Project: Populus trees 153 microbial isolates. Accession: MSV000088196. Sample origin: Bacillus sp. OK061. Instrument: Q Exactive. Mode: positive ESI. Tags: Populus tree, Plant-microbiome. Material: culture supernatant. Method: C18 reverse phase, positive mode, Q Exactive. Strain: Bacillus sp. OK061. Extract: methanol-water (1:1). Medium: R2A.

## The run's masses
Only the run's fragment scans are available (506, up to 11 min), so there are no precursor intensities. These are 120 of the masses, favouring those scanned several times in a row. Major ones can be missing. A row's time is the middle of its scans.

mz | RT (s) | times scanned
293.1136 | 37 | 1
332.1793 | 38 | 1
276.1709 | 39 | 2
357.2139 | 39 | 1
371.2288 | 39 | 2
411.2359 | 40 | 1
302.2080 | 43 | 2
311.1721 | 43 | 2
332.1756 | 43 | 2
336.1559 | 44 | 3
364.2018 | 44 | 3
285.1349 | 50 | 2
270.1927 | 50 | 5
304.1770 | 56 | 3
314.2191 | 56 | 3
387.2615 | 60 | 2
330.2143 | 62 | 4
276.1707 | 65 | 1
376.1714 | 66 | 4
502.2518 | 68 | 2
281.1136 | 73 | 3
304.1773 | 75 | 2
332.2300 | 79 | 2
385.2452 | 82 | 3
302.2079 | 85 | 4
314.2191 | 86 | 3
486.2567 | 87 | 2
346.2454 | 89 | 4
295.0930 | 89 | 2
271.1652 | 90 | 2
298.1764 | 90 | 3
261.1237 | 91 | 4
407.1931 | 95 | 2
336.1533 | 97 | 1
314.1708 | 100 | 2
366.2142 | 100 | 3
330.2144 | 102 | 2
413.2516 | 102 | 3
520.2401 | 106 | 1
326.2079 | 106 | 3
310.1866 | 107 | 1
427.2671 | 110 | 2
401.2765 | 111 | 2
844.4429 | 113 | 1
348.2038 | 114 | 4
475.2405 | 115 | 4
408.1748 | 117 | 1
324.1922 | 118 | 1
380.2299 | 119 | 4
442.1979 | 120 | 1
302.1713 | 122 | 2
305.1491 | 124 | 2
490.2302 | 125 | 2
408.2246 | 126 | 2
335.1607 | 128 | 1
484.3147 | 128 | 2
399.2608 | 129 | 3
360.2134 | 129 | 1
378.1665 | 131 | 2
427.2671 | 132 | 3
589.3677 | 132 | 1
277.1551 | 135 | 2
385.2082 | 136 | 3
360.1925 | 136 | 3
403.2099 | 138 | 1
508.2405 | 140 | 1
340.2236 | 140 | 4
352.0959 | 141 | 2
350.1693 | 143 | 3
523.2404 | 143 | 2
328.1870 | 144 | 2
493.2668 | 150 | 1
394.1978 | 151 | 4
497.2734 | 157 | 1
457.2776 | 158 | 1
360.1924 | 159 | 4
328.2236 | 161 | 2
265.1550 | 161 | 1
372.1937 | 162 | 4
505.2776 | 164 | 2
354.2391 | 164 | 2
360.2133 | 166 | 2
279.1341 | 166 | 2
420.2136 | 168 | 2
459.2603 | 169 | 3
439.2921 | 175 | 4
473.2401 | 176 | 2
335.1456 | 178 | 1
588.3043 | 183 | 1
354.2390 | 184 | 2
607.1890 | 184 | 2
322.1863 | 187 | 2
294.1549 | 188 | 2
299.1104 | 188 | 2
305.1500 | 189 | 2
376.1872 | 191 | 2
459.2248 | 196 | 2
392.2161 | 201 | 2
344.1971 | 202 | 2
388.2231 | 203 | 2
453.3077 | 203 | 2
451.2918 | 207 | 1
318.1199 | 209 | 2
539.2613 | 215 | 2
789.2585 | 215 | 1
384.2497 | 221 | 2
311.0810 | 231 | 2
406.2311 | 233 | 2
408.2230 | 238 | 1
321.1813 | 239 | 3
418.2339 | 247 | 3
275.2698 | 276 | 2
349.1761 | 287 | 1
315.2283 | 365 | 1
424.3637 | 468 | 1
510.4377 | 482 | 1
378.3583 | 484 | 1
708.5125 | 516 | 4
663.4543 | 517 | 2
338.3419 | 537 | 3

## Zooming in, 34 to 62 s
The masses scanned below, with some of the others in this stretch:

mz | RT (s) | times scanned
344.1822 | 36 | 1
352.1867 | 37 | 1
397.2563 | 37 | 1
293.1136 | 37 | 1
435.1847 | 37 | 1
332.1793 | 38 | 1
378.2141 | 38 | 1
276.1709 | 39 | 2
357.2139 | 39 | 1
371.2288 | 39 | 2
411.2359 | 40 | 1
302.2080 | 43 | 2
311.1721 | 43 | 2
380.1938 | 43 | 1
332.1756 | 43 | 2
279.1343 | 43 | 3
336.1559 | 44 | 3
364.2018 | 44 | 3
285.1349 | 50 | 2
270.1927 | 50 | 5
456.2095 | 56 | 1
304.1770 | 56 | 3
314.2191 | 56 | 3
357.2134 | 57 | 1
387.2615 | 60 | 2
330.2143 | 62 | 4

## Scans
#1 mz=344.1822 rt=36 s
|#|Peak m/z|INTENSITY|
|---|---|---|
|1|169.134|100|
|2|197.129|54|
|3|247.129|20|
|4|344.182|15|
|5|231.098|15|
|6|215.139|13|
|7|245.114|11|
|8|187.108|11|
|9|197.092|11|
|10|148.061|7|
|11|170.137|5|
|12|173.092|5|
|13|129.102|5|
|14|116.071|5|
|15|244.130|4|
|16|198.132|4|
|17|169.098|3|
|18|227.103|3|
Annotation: Tentatively Pro-Val-Glu, CC(C)C(NC(=O)C1CCCN1)C(=O)NC(CCC(=O)O)C(=O)O or a related isomer (C15H25N3O6, [M+H]+). Estimated probability 0.51.
Peaks:
- 116.071 = C5H10NO2+
- 129.102 = C6H13N2O+
- 148.061 = C5H10NO4+ (loss of C10H16N2O2)
- 169.134 = C9H17N2O+ (loss of C6H9NO5)
- 173.092 = C7H13N2O3+ (loss of C8H13NO3)
- 187.108 = C8H15N2O3+ (loss of C7H11NO3)
- 197.092 = C9H13N2O3+ (loss of C6H13NO3)
- 197.129 = C10H17N2O2+ (loss of C5H9NO4)
- 215.139 = C10H19N2O3+ (loss of C5H7NO3)
- 231.098 = C9H15N2O5+ (loss of C6H11NO)
- 245.114 = C10H17N2O5+ (loss of C5H9NO)
- 247.129 = C10H19N2O5+ (loss of C5H7NO)
- 344.182 = C15H26N3O6+ (precursor)

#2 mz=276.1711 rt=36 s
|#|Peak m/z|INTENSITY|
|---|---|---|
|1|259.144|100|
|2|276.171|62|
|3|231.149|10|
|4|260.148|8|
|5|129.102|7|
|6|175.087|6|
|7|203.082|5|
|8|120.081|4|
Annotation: Ion C15H22N3O2+, likely [M+H]+ of C15H21N3O2; structure open. Estimated probability 0.72. Likely class: Carboxylic acids and derivatives.
Peaks:
- 120.081 = C8H10N+ (loss of C7H12N2O2)
- 129.102 = C6H13N2O+ (loss of C9H9NO)
- 175.087 = C10H11N2O+ (loss of C5H11NO)
- 203.082 = C11H11N2O2+ (loss of C4H11N)
- 231.149 = C14H19N2O+ (loss of CH3NO)
- 259.144 = C15H19N2O2+ (loss of NH3)
- 276.171 = C15H22N3O2+ (precursor)
Chance of each structure for C15H21N3O2 [M+H]+:
- 3-(4-aminobutyl)-6-benzylpiperazine-2,5-dione, NCCCCC1NC(=O)C(Cc2ccccc2)NC1=O (39%)
- none of these (61%)

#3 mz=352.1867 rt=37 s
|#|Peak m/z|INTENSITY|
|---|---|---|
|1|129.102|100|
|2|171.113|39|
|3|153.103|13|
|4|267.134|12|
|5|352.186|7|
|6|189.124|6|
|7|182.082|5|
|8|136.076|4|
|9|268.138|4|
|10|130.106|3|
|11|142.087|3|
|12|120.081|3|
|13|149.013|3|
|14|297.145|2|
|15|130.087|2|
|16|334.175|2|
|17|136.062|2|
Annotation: Ion C17H26N3O5+, likely [M+H]+ of C17H25N3O5; structure open. Estimated probability 0.99. Likely class: Carboxylic acids and derivatives.
Peaks:
- 129.102 = C6H13N2O+
- 153.103 = C8H13N2O+ (loss of C9H13NO4)
- 171.113 = C8H15N2O2+ (loss of C9H11NO3)
- 182.082 = C9H12NO3+ (loss of C8H14N2O2)
- 189.124 = C8H17N2O3+ (loss of C9H9NO2)
- 267.134 = C13H19N2O4+ (loss of C4H7NO)
- 352.186 = C17H26N3O5+ (precursor)

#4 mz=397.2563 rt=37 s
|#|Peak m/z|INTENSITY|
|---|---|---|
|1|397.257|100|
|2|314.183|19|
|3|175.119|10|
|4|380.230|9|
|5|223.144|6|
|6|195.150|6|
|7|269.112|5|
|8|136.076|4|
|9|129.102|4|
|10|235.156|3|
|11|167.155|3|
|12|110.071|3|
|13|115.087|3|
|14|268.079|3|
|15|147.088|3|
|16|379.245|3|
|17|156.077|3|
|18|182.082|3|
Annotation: Ion C18H33N6O4+, likely [M+H]+ of C18H32N6O4; structure open. Estimated probability 0.71.
Peaks:
- 110.071 = C5H8N3+
- 115.087 = C5H11N2O+
- 129.102 = C6H13N2O+
- 136.076 = C8H10NO+
- 147.088 = C4H11N4O2+
- 156.077 = C6H10N3O2+
- 167.155 = C10H19N2+
- 175.119 = C6H15N4O2+
- 182.082 = C9H12NO3+
- 195.150 = C11H19N2O+
- 223.144 = C12H19N2O2+ (loss of C6H14N4O2)
- 235.156 = C12H19N4O+ (loss of C6H14N2O3)
- 269.112 = C10H15N5O4+•
- 314.183 = C13H24N5O4+ (loss of C5H9N)
- 379.245 = C18H31N6O3+ (loss of H2O)
- 380.230 = C18H30N5O4+ (loss of NH3)
- 397.257 = C18H33N6O4+ (precursor)

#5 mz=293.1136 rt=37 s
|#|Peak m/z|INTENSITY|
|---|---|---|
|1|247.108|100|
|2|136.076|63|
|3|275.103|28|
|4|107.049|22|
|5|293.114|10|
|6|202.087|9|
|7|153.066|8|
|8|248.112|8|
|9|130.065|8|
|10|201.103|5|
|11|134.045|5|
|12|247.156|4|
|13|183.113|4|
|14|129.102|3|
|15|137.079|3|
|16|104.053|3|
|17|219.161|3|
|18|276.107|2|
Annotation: Ion C14H17N2O5+, likely [M+H]+ of C14H16N2O5; structure open. Estimated probability 0.99. Likely class: Carboxylic acids and derivatives.
Peaks:
- 107.049 = C7H7O+ (loss of C7H10N2O4)
- 130.065 = C9H8N+ (loss of C5H9NO5)
- 134.045 = C4H8NO4+ (loss of C10H9NO)
- 136.076 = C8H10NO+ (loss of C6H7NO4)
- 153.066 = C7H9N2O2+ (loss of C7H8O3)
- 201.103 = C12H13N2O+ (loss of C2H4O4)
- 202.087 = C12H12NO2+ (loss of C2H5NO3)
- 247.108 = C13H15N2O3+ (loss of CH2O2)
- 275.103 = C14H15N2O4+ (loss of H2O)
- 293.114 = C14H17N2O5+ (precursor)
Chance of each structure for C14H16N2O5 [M+H]+:
- O=C(O)CCC1NC(=O)C(Cc2ccc(O)cc2)NC1=O (in silico) (17%)
- none of these (83%)

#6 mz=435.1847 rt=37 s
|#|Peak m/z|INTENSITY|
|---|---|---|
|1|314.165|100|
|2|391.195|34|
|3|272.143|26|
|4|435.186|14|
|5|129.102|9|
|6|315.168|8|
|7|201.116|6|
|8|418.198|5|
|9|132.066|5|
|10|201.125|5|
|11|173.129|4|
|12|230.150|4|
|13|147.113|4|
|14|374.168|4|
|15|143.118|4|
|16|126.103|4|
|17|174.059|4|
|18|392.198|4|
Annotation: Neutral losses: CO2 to 391.195. Fragments with one fitting formula: 129.102 C6H13N2O+.

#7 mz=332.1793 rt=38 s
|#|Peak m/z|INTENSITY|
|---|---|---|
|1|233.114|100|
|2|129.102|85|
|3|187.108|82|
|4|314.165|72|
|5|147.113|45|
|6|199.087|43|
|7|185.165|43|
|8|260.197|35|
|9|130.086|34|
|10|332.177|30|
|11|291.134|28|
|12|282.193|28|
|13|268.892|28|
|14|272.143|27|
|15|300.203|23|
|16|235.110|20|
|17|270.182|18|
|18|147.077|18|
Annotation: Fragments with one fitting formula: 147.113 C6H15N2O2+, 147.077 C5H11N2O3+, 130.086 C6H12NO2+, 129.102 C6H13N2O+.

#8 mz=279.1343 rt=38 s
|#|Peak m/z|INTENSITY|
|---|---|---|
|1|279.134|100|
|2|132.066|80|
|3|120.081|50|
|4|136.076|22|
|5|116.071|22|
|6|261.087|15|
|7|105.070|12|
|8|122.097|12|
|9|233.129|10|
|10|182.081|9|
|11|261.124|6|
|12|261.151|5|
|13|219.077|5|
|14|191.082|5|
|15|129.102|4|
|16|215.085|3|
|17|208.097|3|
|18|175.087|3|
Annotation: Ion C14H19N2O4+, likely [M+H]+ of C14H18N2O4; structure open. Estimated probability 0.96. Likely class: Carboxylic acids and derivatives.
Peaks:
- 105.070 = C8H9+ (loss of C6H10N2O4)
- 116.071 = C5H10NO2+ (loss of C9H9NO2)
- 120.081 = C8H10N+ (loss of C6H9NO4)
- 122.097 = C8H12N+ (loss of C6H7NO4)
- 129.102 = C6H13N2O+ (loss of C8H6O3)
- 132.066 = C5H10NO3+ (loss of C9H9NO)
- 136.076 = C8H10NO+ (loss of C6H9NO3)
- 182.081 = C9H12NO3+ (loss of C5H7NO)
- 191.082 = C10H11N2O2+ (loss of C4H8O2)
- 219.077 = C11H11N2O3+ (loss of C3H8O)
- 233.129 = C13H17N2O2+ (loss of CH2O2)
- 261.124 = C14H17N2O3+ (loss of H2O)
- 279.134 = C14H19N2O4+ (precursor)
Chance of each structure for C14H18N2O4 [M+H]+:
- tyrosyl-proline, NC(Cc1ccc(O)cc1)C(=O)N1CCCC1C(=O)O (13%)
- NC(Cc1ccccc1)C(=O)N1CC(O)CC1C(=O)O (11%)
- none of these (76%)

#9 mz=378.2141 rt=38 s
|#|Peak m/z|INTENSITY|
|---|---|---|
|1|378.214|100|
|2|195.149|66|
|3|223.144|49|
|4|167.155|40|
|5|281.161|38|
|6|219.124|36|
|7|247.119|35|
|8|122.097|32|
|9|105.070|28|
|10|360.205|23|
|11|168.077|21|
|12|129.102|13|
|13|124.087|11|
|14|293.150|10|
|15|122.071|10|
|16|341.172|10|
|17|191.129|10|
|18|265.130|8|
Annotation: Best ion formula, uncertain: C18H28N5O4+. Estimated probability 0.89.
Peaks:
- 105.070 = C8H9+
- 122.071 = C6H8N3+
- 122.097 = C8H12N+
- 124.087 = C6H10N3+
- 129.102 = C6H13N2O+
- 167.155 = C10H19N2+
- 168.077 = C7H10N3O2+
- 191.129 = C10H15N4+ (loss of C8H13NO4)
- 195.149 = C11H19N2O+ (loss of C7H9N3O3)
- 219.124 = C11H15N4O+ (loss of C7H13NO3)
- 223.144 = C12H19N2O2+ (loss of C6H9N3O2)
- 247.119 = C12H15N4O2+ (loss of C6H13NO2)
- 265.130 = C12H17N4O3+ (loss of C6H11NO)
- 281.161 = C13H21N4O3+ (loss of C5H7NO)
- 293.150 = C15H21N2O4+ (loss of C3H7N3)
- 360.205 = C18H26N5O3+ (loss of H2O)
- 378.214 = C18H28N5O4+ (precursor)

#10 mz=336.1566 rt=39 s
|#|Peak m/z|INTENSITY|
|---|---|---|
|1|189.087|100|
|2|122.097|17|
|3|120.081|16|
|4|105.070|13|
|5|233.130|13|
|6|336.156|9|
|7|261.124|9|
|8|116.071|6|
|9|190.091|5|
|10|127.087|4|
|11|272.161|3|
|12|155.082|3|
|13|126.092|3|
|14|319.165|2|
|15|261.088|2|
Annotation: Ion C16H22N3O5+, likely [M+H]+ of C16H21N3O5; structure open. Estimated probability 0.97.
Peaks:
- 105.070 = C8H9+
- 116.071 = C5H10NO2+
- 120.081 = C8H10N+
- 122.097 = C8H12N+
- 127.087 = C6H11N2O+
- 189.087 = C7H13N2O4+ (loss of C9H9NO)
- 261.124 = C14H17N2O3+ (loss of C2H5NO2)
- 336.156 = C16H22N3O5+ (precursor)
Chance of each structure for C16H21N3O5 [M+H]+:
- NC(Cc1ccccc1)C(=O)N1CC(O)CC1C(=O)NCC(=O)O (in silico) (11%)
- none of these (89%)

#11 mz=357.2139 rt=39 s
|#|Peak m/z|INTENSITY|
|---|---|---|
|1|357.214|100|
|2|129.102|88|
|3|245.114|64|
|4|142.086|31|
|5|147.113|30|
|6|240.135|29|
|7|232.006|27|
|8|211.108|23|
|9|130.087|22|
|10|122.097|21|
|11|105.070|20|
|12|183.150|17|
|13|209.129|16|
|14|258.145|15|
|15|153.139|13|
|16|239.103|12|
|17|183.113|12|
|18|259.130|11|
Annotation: Ion C16H29N4O5+, likely [M+H]+ of C16H28N4O5; structure open. Estimated probability 0.94.
Peaks:
- 105.070 = C8H9+
- 122.097 = C8H12N+
- 129.102 = C6H13N2O+
- 130.087 = C6H12NO2+
- 142.086 = C7H12NO2+
- 147.113 = C6H15N2O2+
- 153.139 = C9H17N2+
- 183.113 = C9H15N2O2+ (loss of C7H14N2O3)
- 183.150 = C10H19N2O+ (loss of C6H10N2O4)
- 209.129 = C11H17N2O2+ (loss of C5H12N2O3)
- 211.108 = C10H15N2O3+ (loss of C6H14N2O2)
- 239.103 = C11H15N2O4+ (loss of C5H14N2O)
- 240.135 = C11H18N3O3+ (loss of C5H11NO2)
- 245.114 = C10H17N2O5+ (loss of C6H12N2)
- 258.145 = C11H20N3O4+ (loss of C5H9NO)
- 259.130 = C11H19N2O5+ (loss of C5H10N2)
- 357.214 = C16H29N4O5+ (precursor)

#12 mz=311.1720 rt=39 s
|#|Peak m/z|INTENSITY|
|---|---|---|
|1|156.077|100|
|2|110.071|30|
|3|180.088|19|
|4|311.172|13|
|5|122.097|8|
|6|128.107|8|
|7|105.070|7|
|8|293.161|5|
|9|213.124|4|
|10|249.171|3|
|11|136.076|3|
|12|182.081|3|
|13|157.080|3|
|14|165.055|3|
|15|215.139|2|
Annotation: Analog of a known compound (CCCCC(=O)NC(Cc1c[nH]cn1)C(=O)O); mass difference +71.0371, +C3H5NO. (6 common, 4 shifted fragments) Ion C14H23N4O4+, neutral C14H22N4O4. Treat the relationship as a lead only.
Peaks:
- 110.071 = C5H8N3+
- 128.107 = C7H14NO+ (loss of C7H9N3O3)
- 136.076 = C8H10NO+ (loss of C6H13N3O3)
- 156.077 = C6H10N3O2+ (loss of C8H13NO2)
- 165.055 = C9H9O3+ (loss of C5H14N4O)
- 182.081 = C9H12NO3+ (loss of C5H11N3O)
- 293.161 = C14H21N4O3+ (loss of H2O)
- 311.172 = C14H23N4O4+ (precursor)

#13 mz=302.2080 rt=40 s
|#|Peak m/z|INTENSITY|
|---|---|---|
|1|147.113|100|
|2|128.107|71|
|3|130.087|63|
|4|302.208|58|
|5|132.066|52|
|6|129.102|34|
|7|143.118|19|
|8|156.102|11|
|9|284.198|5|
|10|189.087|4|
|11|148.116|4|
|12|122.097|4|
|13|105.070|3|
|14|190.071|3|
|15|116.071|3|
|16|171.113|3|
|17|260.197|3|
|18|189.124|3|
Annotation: Ion C14H28N3O4+, likely [M+H]+ of C14H27N3O4; structure open. Estimated probability 0.99.
Peaks:
- 128.107 = C7H14NO+ (loss of C7H14N2O3)
- 129.102 = C6H13N2O+ (loss of C8H15NO3)
- 130.087 = C6H12NO2+ (loss of C8H16N2O2)
- 132.066 = C5H10NO3+ (loss of C9H18N2O)
- 143.118 = C7H15N2O+ (loss of C7H13NO3)
- 147.113 = C6H15N2O2+ (loss of C8H13NO2)
- 156.102 = C8H14NO2+ (loss of C6H14N2O2)
- 284.198 = C14H26N3O3+ (loss of H2O)
- 302.208 = C14H28N3O4+ (precursor)

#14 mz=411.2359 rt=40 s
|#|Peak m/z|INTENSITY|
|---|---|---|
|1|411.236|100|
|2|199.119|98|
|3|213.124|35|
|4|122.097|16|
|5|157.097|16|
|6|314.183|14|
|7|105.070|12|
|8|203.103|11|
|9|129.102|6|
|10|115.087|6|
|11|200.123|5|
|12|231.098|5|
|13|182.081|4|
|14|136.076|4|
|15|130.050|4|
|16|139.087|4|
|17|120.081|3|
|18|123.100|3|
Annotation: Fragments with one fitting formula: 157.097 C7H13N2O2+, 129.102 C6H13N2O+, 122.097 C8H12N+, 115.087 C5H11N2O+, 105.070 C8H9+. Tentative formulas, best first: C18H31N6O5+, score 0.11.

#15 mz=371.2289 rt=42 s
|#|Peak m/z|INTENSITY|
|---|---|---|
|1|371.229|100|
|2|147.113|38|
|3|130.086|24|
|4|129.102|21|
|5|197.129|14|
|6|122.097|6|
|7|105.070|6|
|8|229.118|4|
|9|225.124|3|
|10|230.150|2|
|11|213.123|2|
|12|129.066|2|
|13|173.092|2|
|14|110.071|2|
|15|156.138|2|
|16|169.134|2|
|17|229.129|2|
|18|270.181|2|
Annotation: Ion C17H31N4O5+, likely [M+H]+ of C17H30N4O5; structure open. Estimated probability 0.95. Likely class: Polypeptides.
Peaks:
- 105.070 = C8H9+
- 110.071 = C5H8N3+
- 122.097 = C8H12N+
- 129.066 = C5H9N2O2+
- 129.102 = C6H13N2O+
- 130.086 = C6H12NO2+
- 147.113 = C6H15N2O2+
- 156.138 = C9H18NO+
- 169.134 = C9H17N2O+
- 173.092 = C7H13N2O3+ (loss of C10H18N2O2)
- 197.129 = C10H17N2O2+ (loss of C7H14N2O3)
- 213.123 = C10H17N2O3+ (loss of C7H14N2O2)
- 225.124 = C11H17N2O3+ (loss of C6H14N2O2)
- 229.118 = C10H17N2O4+ (loss of C7H14N2O)
- 229.129 = C9H17N4O3+ (loss of C8H14O2)
- 230.150 = C10H20N3O3+ (loss of C7H11NO2)
- 270.181 = C13H24N3O3+ (loss of C4H7NO2)
- 371.229 = C17H31N4O5+ (precursor)
Chance of each structure for C17H30N4O5 [M+H]+:
- Pyroglutamylisoleucyllysine, CCC(C)C(NC(=O)C1CCC(=O)N1)C(=O)NC(CCCCN)C(=O)O (24%)
- PyroGlu-Leu-Lys, CC(C)CC(NC(=O)C1CCC(=O)N1)C(=O)NC(CCCCN)C(=O)O (18%)
- none of these (58%)

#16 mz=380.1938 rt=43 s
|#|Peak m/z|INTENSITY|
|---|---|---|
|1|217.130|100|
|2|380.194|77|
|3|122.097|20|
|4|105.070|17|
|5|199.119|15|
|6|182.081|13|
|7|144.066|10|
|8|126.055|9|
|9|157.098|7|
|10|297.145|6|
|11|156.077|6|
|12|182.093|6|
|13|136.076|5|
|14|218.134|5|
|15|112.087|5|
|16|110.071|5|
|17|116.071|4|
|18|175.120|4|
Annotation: Tentatively CC(=O)NC(CCCN=C(N)N)C(=O)NC(Cc1ccc(O)cc1)C(=O)O or a related isomer (C17H25N5O5, [M+H]+). Estimated probability 0.50.
Peaks:
- 105.070 = C8H9+
- 110.071 = C5H8N3+
- 112.087 = C5H10N3+
- 116.071 = C5H10NO2+
- 122.097 = C8H12N+
- 126.055 = C6H8NO2+
- 136.076 = C8H10NO+
- 144.066 = C6H10NO3+
- 156.077 = C6H10N3O2+
- 157.098 = C7H13N2O2+
- 175.120 = C6H15N4O2+
- 182.081 = C9H12NO3+ (loss of C8H14N4O2)
- 182.093 = C8H12N3O2+ (loss of C9H14N2O3)
- 199.119 = C8H15N4O2+ (loss of C9H11NO3)
- 217.130 = C8H17N4O3+ (loss of C9H9NO2)
- 297.145 = C14H21N2O5+ (loss of C3H5N3)
- 380.194 = C17H26N5O5+ (precursor)
Chance of each structure for C17H25N5O5 [M+H]+:
- CC(=O)NC(CCCN=C(N)N)C(=O)NC(Cc1ccc(O)cc1)C(=O)O (25%)
- none of these (75%)

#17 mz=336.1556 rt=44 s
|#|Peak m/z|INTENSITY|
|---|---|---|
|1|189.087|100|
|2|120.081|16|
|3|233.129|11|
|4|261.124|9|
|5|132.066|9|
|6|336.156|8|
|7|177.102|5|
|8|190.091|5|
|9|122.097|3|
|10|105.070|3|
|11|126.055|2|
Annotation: Ion C16H22N3O5+, likely [M+H]+ of C16H21N3O5; structure open. Estimated probability 1.00. Likely class: Carboxylic acids and derivatives.
Peaks:
- 120.081 = C8H10N+
- 132.066 = C5H10NO3+
- 177.102 = C10H13N2O+ (loss of C6H9NO4)
- 189.087 = C7H13N2O4+ (loss of C9H9NO)
- 233.129 = C13H17N2O2+ (loss of C3H5NO3)
- 261.124 = C14H17N2O3+ (loss of C2H5NO2)
- 336.156 = C16H22N3O5+ (precursor)
Chance of each structure for C16H21N3O5 [M+H]+:
- NC(Cc1ccccc1)C(=O)NCC(=O)N1CC(O)CC1C(=O)O (in silico) (14%)
- NC(Cc1ccccc1)C(=O)N1CC(O)CC1C(=O)NCC(=O)O (in silico) (6%)
- none of these (80%)

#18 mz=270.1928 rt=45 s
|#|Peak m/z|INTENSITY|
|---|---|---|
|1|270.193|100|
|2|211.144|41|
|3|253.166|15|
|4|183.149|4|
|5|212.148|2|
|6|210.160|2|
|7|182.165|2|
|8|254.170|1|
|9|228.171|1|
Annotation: Ion C12H24N5O2+, likely [M+H]+ of C12H23N5O2; structure open. Estimated probability 0.99. Likely class: Carboxylic acids and derivatives.
Peaks:
- 183.149 = C10H19N2O+ (loss of C2H5N3O)
- 210.160 = C11H20N3O+ (loss of CH4N2O)
- 211.144 = C11H19N2O2+ (loss of CH5N3)
- 253.166 = C12H21N4O2+ (loss of NH3)
- 270.193 = C12H24N5O2+ (precursor)
Chance of each structure for C12H23N5O2 [M+H]+:
- cyclo(L-Leu-Arg), CC(C)CC1NC(=O)C(CCCNC(=N)N)NC1=O (42%)
- CCC(C)C1NC(=O)C(CCCNC(=N)N)NC1=O (in silico) (4%)
- none of these (54%)

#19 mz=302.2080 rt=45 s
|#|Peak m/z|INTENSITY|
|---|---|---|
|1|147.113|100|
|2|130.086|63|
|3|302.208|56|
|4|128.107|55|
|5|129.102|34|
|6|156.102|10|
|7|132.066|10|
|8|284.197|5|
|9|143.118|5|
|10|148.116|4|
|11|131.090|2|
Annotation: Ion C14H28N3O4+, likely [M+H]+ of C14H27N3O4; structure open. Estimated probability 0.99.
Peaks:
- 128.107 = C7H14NO+ (loss of C7H14N2O3)
- 129.102 = C6H13N2O+ (loss of C8H15NO3)
- 130.086 = C6H12NO2+ (loss of C8H16N2O2)
- 132.066 = C5H10NO3+ (loss of C9H18N2O)
- 143.118 = C7H15N2O+ (loss of C7H13NO3)
- 147.113 = C6H15N2O2+ (loss of C8H13NO2)
- 156.102 = C8H14NO2+ (loss of C6H14N2O2)
- 284.197 = C14H26N3O3+ (loss of H2O)
- 302.208 = C14H28N3O4+ (precursor)

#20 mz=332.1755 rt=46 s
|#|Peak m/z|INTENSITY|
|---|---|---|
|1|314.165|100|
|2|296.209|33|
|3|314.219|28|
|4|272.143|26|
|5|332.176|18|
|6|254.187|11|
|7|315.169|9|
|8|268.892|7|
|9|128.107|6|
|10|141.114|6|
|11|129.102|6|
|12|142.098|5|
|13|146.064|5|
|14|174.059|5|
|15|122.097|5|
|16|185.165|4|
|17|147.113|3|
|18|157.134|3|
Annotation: Best ion formula, uncertain: C21H22N3O+. Estimated probability 0.56.
Peaks:
- 122.097 = C8H12N+
- 128.107 = C7H14NO+
- 129.102 = C6H13N2O+
- 142.098 = C6H12N3O+ (loss of C15H10)
- 272.143 = C20H18N+ (loss of CH4N2O)
- 314.165 = C21H20N3+ (loss of H2O)
- 332.176 = C21H22N3O+ (precursor)

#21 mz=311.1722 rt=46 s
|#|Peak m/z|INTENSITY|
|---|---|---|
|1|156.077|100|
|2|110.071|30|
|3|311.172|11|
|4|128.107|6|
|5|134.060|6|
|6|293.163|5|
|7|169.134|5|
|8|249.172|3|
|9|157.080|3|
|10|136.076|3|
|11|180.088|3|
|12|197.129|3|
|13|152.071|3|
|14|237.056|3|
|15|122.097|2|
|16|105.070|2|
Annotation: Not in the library, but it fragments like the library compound (CCCCC(=O)NC(Cc1c[nH]cn1)C(=O)O) offset by +71.0371 = +C3H5NO. (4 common, 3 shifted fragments) Likely C14H22N4O4, observed as [M+H]+. Treat the relationship as a lead only.
Peaks:
- 110.071 = C5H8N3+
- 128.107 = C7H14NO+ (loss of C7H9N3O3)
- 136.076 = C8H10NO+ (loss of C6H13N3O3)
- 156.077 = C6H10N3O2+ (loss of C8H13NO2)
- 311.172 = C14H23N4O4+ (precursor)

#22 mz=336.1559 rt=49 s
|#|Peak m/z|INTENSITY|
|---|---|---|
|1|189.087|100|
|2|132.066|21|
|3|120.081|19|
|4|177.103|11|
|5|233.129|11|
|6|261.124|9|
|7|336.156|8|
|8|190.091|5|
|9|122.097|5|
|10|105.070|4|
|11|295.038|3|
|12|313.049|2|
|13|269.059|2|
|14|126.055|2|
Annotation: Ion C16H22N3O5+, likely [M+H]+ of C16H21N3O5; structure open. Estimated probability 0.99. Likely class: Carboxylic acids and derivatives.
Peaks:
- 105.070 = C8H9+
- 120.081 = C8H10N+
- 122.097 = C8H12N+
- 132.066 = C5H10NO3+
- 177.103 = C10H13N2O+ (loss of C6H9NO4)
- 189.087 = C7H13N2O4+ (loss of C9H9NO)
- 233.129 = C13H17N2O2+ (loss of C3H5NO3)
- 261.124 = C14H17N2O3+ (loss of C2H5NO2)
- 336.156 = C16H22N3O5+ (precursor)
Chance of each structure for C16H21N3O5 [M+H]+:
- NC(Cc1ccccc1)C(=O)NCC(=O)N1CC(O)CC1C(=O)O (in silico) (14%)
- NC(Cc1ccccc1)C(=O)N1CC(O)CC1C(=O)NCC(=O)O (in silico) (6%)
- none of these (80%)

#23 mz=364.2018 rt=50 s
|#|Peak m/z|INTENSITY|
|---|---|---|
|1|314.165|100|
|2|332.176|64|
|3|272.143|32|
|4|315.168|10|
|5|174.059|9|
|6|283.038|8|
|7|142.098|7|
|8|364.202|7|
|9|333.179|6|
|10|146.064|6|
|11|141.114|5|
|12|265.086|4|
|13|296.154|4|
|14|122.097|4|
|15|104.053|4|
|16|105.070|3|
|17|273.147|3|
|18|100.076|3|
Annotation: Ion C22H26N3O2+; neutral C22H25N3O2, RDBE 12; structure open.
Peaks:
- 122.097 = C8H12N+
- 142.098 = C6H12N3O+
- 272.143 = C20H18N+ (loss of C2H8N2O2)
- 314.165 = C21H20N3+
- 332.176 = C21H22N3O+ (loss of CH4O)
- 364.202 = C22H26N3O2+ (precursor)

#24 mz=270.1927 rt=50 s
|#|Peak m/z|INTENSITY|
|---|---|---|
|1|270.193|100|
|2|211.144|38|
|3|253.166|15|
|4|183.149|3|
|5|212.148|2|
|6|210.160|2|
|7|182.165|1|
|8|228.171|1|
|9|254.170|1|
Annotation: Ion C12H24N5O2+, likely [M+H]+ of C12H23N5O2; structure open. Estimated probability 0.99. Likely class: Carboxylic acids and derivatives.
Peaks:
- 183.149 = C10H19N2O+ (loss of C2H5N3O)
- 210.160 = C11H20N3O+ (loss of CH4N2O)
- 211.144 = C11H19N2O2+ (loss of CH5N3)
- 253.166 = C12H21N4O2+ (loss of NH3)
- 270.193 = C12H24N5O2+ (precursor)
Chance of each structure for C12H23N5O2 [M+H]+:
- cyclo(L-Leu-Arg), CC(C)CC1NC(=O)C(CCCNC(=N)N)NC1=O (43%)
- CCC(C)C1NC(=O)C(CCCNC(=N)N)NC1=O (in silico) (4%)
- none of these (53%)

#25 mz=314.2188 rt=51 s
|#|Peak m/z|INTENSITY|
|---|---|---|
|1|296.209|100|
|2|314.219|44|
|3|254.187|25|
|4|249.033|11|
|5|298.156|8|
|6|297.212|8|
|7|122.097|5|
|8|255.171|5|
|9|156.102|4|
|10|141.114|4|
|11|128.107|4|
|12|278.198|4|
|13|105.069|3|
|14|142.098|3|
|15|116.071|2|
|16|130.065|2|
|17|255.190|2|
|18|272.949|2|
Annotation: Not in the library, but it fragments like Leupeptin analogue LVR (or VLR) (CC(=O)NC(CC(C)C)C(=O)NC(C(=O)NC(C=O)CCCN=C(N)N)C(C)C) offset by -99.0684 = -C5H9NO. 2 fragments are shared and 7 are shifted. Likely C14H27N5O3, observed as [M+H]+. The formula is firmer than the structure.
Peaks:
- 141.114 = C6H13N4+ (loss of C8H15NO3)
- 142.098 = C6H12N3O+ (loss of C8H16N2O2)
- 156.102 = C8H14NO2+ (loss of C6H14N4O)
- 254.187 = C13H24N3O2+ (loss of CH4N2O)
- 255.171 = C13H23N2O3+ (loss of CH5N3)
- 278.198 = C14H24N5O+ (loss of 2 H2O)
- 296.209 = C14H26N5O2+ (loss of H2O)
- 314.219 = C14H28N5O3+ (precursor)

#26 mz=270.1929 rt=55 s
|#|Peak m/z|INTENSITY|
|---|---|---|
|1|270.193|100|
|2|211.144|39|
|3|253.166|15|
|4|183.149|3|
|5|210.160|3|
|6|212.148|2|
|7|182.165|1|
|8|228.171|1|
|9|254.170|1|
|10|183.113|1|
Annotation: Ion C12H24N5O2+, likely [M+H]+ of C12H23N5O2; structure open. Estimated probability 0.99. Likely class: Carboxylic acids and derivatives.
Peaks:
- 183.149 = C10H19N2O+ (loss of C2H5N3O)
- 210.160 = C11H20N3O+ (loss of CH4N2O)
- 211.144 = C11H19N2O2+ (loss of CH5N3)
- 253.166 = C12H21N4O2+ (loss of NH3)
- 270.193 = C12H24N5O2+ (precursor)
Chance of each structure for C12H23N5O2 [M+H]+:
- cyclo(L-Leu-Arg), CC(C)CC1NC(=O)C(CCCNC(=N)N)NC1=O (43%)
- CCC(C)C1NC(=O)C(CCCNC(=N)N)NC1=O (in silico) (4%)
- none of these (53%)

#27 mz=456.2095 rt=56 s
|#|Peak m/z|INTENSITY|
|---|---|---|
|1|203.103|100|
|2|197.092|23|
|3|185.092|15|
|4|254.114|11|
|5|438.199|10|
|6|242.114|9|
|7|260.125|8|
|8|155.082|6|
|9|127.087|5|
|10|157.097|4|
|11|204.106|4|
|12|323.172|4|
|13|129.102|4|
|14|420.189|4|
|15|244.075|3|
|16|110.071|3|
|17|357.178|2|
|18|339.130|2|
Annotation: Ion C19H30N5O8+, likely [M+H]+ of C19H29N5O8; structure open. Estimated probability 0.97.
Peaks:
- 127.087 = C6H11N2O+
- 155.082 = C7H11N2O2+
- 157.097 = C7H13N2O2+
- 185.092 = C8H13N2O3+
- 197.092 = C9H13N2O3+
- 203.103 = C8H15N2O4+
- 242.114 = C10H16N3O4+
- 254.114 = C11H16N3O4+
- 260.125 = C10H18N3O5+ (loss of C9H12N2O3)
- 438.199 = C19H28N5O7+ (loss of H2O)

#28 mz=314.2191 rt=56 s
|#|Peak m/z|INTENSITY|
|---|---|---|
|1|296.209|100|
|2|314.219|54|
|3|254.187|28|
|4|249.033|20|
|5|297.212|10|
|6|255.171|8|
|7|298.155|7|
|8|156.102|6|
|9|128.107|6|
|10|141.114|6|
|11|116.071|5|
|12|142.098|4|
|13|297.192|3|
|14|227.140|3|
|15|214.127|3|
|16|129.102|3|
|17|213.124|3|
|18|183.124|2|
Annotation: Ion C14H28N5O3+, likely [M+H]+ of C14H27N5O3; structure open. Estimated probability 0.96. Likely class: Carboxylic acids and derivatives.
Peaks:
- 116.071 = C5H10NO2+ (loss of C9H18N4O)
- 128.107 = C7H14NO+ (loss of C7H14N4O2)
- 141.114 = C6H13N4+ (loss of C8H15NO3)
- 156.102 = C8H14NO2+ (loss of C6H14N4O)
- 254.187 = C13H24N3O2+ (loss of CH4N2O)
- 255.171 = C13H23N2O3+ (loss of CH5N3)
- 296.209 = C14H26N5O2+ (loss of H2O)
- 314.219 = C14H28N5O3+ (precursor)
Chance of each structure for C14H27N5O3 [M+H]+:
- Acetyl-leucyl-argininal, CC(=O)NC(CC(C)C)C(=O)NC(C=O)CCCNC(=N)N (25%)
- none of these (75%)

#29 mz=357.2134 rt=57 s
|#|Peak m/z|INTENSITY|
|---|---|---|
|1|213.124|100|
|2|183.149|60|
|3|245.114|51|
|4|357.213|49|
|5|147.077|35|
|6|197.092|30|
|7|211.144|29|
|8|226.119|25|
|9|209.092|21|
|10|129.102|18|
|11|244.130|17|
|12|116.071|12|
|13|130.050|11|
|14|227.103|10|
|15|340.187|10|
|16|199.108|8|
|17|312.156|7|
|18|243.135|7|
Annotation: Ion C16H29N4O5+, likely [M+H]+ of C16H28N4O5; structure open. Estimated probability 0.95.
Peaks:
- 116.071 = C5H10NO2+
- 129.102 = C6H13N2O+
- 130.050 = C5H8NO3+
- 147.077 = C5H11N2O3+
- 183.149 = C10H19N2O+ (loss of C6H10N2O4)
- 197.092 = C9H13N2O3+ (loss of C7H16N2O2)
- 199.108 = C9H15N2O3+ (loss of C7H14N2O2)
- 209.092 = C10H13N2O3+ (loss of C6H16N2O2)
- 211.144 = C11H19N2O2+ (loss of C5H10N2O3)
- 213.124 = C10H17N2O3+ (loss of C6H12N2O2)
- 226.119 = C10H16N3O3+ (loss of C6H13NO2)
- 227.103 = C10H15N2O4+ (loss of C6H14N2O)
- 243.135 = C11H19N2O4+ (loss of C5H10N2O)
- 244.130 = C10H18N3O4+ (loss of C6H11NO)
- 245.114 = C10H17N2O5+ (loss of C6H12N2)
- 312.156 = C14H22N3O5+ (loss of C2H7N)
- 340.187 = C16H26N3O5+ (loss of NH3)
- 357.213 = C16H29N4O5+ (precursor)

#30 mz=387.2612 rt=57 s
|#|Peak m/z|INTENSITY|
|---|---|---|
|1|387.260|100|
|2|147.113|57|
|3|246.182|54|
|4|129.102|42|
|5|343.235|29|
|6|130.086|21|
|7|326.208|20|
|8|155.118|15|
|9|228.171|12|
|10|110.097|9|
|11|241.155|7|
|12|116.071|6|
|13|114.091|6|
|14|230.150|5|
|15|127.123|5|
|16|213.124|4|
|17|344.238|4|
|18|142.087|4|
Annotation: Tentative formulas, best first: C18H35N4O5+, score 0.64. The first would be C18H34N4O5 as [M+H]+. Under C18H35N4O5+: fragment formulas: 343.235 C16H31N4O4+, 326.208 C16H28N3O4+, 246.182 C11H24N3O3+, 241.155 C12H21N2O3+, 230.150 C10H20N3O3+, 228.171 C11H22N3O2+, 213.124 C10H17N2O3+, 155.118 C8H15N2O+, 147.113 C6H15N2O2+, 142.087 C7H12NO2+, 130.086 C6H12NO2+, 129.102 C6H13N2O+, 127.123 C7H15N2+, 116.071 C5H10NO2+, 114.091 C6H12NO+, 110.097 C7H12N+.

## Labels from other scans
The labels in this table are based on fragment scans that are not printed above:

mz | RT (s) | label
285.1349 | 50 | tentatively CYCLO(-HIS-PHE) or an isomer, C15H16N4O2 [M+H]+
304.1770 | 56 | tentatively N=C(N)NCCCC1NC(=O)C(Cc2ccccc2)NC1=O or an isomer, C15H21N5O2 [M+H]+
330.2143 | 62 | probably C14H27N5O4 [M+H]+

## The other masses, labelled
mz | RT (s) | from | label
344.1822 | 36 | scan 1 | tentatively Pro-Val-Glu or an isomer, C15H25N3O6 [M+H]+
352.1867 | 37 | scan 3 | probably C17H25N3O5 [M+H]+
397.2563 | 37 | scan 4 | probably C18H32N6O4 [M+H]+
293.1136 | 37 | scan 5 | probably C14H16N2O5 [M+H]+
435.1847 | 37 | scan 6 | no label
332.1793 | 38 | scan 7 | no label
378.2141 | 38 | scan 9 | tentatively C18H28N5O4+
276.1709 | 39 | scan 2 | probably C15H21N3O2 [M+H]+
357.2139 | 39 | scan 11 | probably C16H28N4O5 [M+H]+
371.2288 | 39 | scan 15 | probably C17H30N4O5 [M+H]+
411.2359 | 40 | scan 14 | no label
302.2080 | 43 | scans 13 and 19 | probably C14H27N3O4 [M+H]+
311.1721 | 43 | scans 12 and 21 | probably C14H22N4O4 [M+H]+
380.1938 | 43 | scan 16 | tentatively CC(=O)NC(CCCN=C(N)N)C(=O)NC(Cc1ccc(O)cc1)C(=O)O or an isomer, C17H25N5O5 [M+H]+
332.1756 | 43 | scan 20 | tentatively C21H22N3O+
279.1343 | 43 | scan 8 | probably C14H18N2O4 [M+H]+
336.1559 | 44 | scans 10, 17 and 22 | probably C16H21N3O5 [M+H]+
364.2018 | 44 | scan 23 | C22H26N3O2+
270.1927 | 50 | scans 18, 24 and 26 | probably C12H23N5O2 [M+H]+
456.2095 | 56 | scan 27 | probably C19H29N5O8 [M+H]+
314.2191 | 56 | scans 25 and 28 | probably C14H27N5O3 [M+H]+
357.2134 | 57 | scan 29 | probably C16H28N4O5 [M+H]+
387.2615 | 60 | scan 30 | no label